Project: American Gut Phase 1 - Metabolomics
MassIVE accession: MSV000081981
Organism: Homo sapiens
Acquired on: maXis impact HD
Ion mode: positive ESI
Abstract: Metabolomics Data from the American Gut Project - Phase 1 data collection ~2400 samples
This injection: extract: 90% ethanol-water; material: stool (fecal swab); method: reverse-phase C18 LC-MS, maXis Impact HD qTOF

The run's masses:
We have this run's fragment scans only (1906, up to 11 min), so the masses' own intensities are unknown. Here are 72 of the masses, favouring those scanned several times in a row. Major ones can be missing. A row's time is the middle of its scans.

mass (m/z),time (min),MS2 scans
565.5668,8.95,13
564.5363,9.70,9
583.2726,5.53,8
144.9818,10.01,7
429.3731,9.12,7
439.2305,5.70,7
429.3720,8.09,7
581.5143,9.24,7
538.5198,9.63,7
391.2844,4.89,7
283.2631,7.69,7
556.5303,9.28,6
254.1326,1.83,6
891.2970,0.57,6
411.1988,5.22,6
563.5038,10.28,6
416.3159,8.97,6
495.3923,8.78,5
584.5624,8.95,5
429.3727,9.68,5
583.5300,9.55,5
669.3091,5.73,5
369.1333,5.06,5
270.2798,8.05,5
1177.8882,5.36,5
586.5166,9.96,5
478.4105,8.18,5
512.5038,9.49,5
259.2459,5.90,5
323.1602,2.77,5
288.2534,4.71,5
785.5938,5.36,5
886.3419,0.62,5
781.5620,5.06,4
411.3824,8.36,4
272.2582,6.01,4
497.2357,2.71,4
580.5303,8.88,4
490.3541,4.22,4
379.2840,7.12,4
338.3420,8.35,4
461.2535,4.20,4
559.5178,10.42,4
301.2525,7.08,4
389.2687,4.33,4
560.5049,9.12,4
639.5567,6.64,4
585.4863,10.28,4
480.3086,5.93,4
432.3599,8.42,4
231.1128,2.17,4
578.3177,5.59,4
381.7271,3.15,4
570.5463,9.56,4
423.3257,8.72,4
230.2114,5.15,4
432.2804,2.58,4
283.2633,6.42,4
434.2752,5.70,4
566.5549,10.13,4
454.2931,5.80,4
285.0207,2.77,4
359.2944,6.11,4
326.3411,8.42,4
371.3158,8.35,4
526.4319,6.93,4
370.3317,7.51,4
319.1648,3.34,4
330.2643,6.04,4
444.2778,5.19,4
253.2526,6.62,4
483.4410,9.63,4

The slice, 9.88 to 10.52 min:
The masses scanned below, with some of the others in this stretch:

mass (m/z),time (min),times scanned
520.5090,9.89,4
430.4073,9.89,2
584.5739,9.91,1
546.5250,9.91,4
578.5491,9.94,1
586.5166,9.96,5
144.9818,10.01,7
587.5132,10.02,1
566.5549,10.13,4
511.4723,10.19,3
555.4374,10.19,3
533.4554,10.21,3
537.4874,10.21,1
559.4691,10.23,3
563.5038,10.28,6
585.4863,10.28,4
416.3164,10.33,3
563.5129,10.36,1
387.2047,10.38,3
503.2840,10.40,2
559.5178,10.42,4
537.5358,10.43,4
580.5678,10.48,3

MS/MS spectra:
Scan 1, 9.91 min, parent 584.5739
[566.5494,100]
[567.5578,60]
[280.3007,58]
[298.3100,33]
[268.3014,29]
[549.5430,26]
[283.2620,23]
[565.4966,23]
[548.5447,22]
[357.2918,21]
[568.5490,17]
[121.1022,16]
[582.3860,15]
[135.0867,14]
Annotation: No confident match or formula.

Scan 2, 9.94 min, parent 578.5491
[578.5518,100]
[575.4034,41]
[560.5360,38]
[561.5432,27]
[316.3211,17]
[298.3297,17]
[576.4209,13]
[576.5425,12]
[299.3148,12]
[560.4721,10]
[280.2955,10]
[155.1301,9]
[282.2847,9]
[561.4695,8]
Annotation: Tentative composition C37H72NO3+. A better scan would help confirm this.

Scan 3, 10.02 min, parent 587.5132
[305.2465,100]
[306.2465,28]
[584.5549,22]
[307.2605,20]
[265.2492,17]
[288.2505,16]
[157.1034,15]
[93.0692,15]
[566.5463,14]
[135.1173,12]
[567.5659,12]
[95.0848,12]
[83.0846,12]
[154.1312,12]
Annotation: Tentative composition C35H68N2NaO3+. This ion alone may not settle the call.
Peak assignments: 83.0846 C6H11+; 93.0692 C7H9+; 95.0848 C7H11+; 135.1173 C10H15+; 265.2492 C16H34NaO+; 305.2465 C20H33O2+; 307.2605 C18H36NaO2+

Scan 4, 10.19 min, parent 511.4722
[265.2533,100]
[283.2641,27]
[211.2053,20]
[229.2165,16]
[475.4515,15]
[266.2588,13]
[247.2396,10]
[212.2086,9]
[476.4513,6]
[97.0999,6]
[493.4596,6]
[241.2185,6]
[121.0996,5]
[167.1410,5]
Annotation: Ion formula C32H63O4+; adduct and structure open.

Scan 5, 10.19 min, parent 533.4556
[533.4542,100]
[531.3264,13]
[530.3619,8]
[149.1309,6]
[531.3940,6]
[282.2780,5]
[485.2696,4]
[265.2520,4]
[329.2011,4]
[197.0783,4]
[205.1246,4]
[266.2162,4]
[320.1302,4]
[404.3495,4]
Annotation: Tentative composition C32H62NaO4+. This ion alone may not settle the call.

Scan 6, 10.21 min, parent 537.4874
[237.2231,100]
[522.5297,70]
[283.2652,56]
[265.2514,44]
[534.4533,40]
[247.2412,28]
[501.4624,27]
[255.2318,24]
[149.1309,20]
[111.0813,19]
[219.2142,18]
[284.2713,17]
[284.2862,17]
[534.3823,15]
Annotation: Tentative composition C34H65O4+.

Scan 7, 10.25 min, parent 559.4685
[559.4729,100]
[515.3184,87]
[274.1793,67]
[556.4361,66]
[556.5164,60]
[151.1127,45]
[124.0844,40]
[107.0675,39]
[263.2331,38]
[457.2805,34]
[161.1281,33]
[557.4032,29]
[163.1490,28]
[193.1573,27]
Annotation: Tentative composition C34H64NaO4+. This ion alone may not settle the call.

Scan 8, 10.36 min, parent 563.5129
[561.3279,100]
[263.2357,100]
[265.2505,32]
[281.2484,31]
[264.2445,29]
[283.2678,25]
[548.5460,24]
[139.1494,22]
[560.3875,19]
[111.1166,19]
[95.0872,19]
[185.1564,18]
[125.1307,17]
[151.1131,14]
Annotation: Fragments with one fitting formula: 111.1166 C8H15+.

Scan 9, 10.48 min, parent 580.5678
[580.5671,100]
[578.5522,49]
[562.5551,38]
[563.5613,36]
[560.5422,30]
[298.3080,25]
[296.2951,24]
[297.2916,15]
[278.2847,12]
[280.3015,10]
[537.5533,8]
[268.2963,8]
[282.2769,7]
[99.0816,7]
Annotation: Tentative composition C37H74NO3+.

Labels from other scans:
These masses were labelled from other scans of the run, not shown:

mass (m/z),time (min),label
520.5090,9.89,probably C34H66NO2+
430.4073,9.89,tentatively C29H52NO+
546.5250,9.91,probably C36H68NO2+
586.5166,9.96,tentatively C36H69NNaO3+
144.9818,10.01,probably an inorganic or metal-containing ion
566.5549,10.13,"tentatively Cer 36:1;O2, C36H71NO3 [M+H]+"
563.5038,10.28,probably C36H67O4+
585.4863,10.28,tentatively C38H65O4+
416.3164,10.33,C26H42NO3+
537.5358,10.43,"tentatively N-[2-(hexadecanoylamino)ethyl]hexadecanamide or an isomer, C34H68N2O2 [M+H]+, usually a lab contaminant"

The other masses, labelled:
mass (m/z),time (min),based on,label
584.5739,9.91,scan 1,no label
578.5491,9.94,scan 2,tentatively C37H72NO3+
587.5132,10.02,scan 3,tentatively C35H68N2NaO3+
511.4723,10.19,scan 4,probably C32H63O4+
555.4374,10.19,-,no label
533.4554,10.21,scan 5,tentatively C32H62NaO4+
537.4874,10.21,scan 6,tentatively C34H65O4+
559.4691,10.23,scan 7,tentatively C34H64NaO4+
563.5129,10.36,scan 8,no label
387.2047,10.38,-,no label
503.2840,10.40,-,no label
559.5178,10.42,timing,"probably [M+Na]+ of the molecule that gives 537.5358 (tentatively N-[2-(hexadecanoylamino)ethyl]hexadecanamide or an isomer), usually a lab contaminant"
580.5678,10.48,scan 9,tentatively C37H74NO3+

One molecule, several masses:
- At 10.43 min, 2 masses probably come from one molecule, tentatively N-[2-(hexadecanoylamino)ethyl]hexadecanamide or an isomer (C34H68N2O2), usually a lab contaminant: 537.5358 [M+H]+ and 559.5178 [M+Na]+.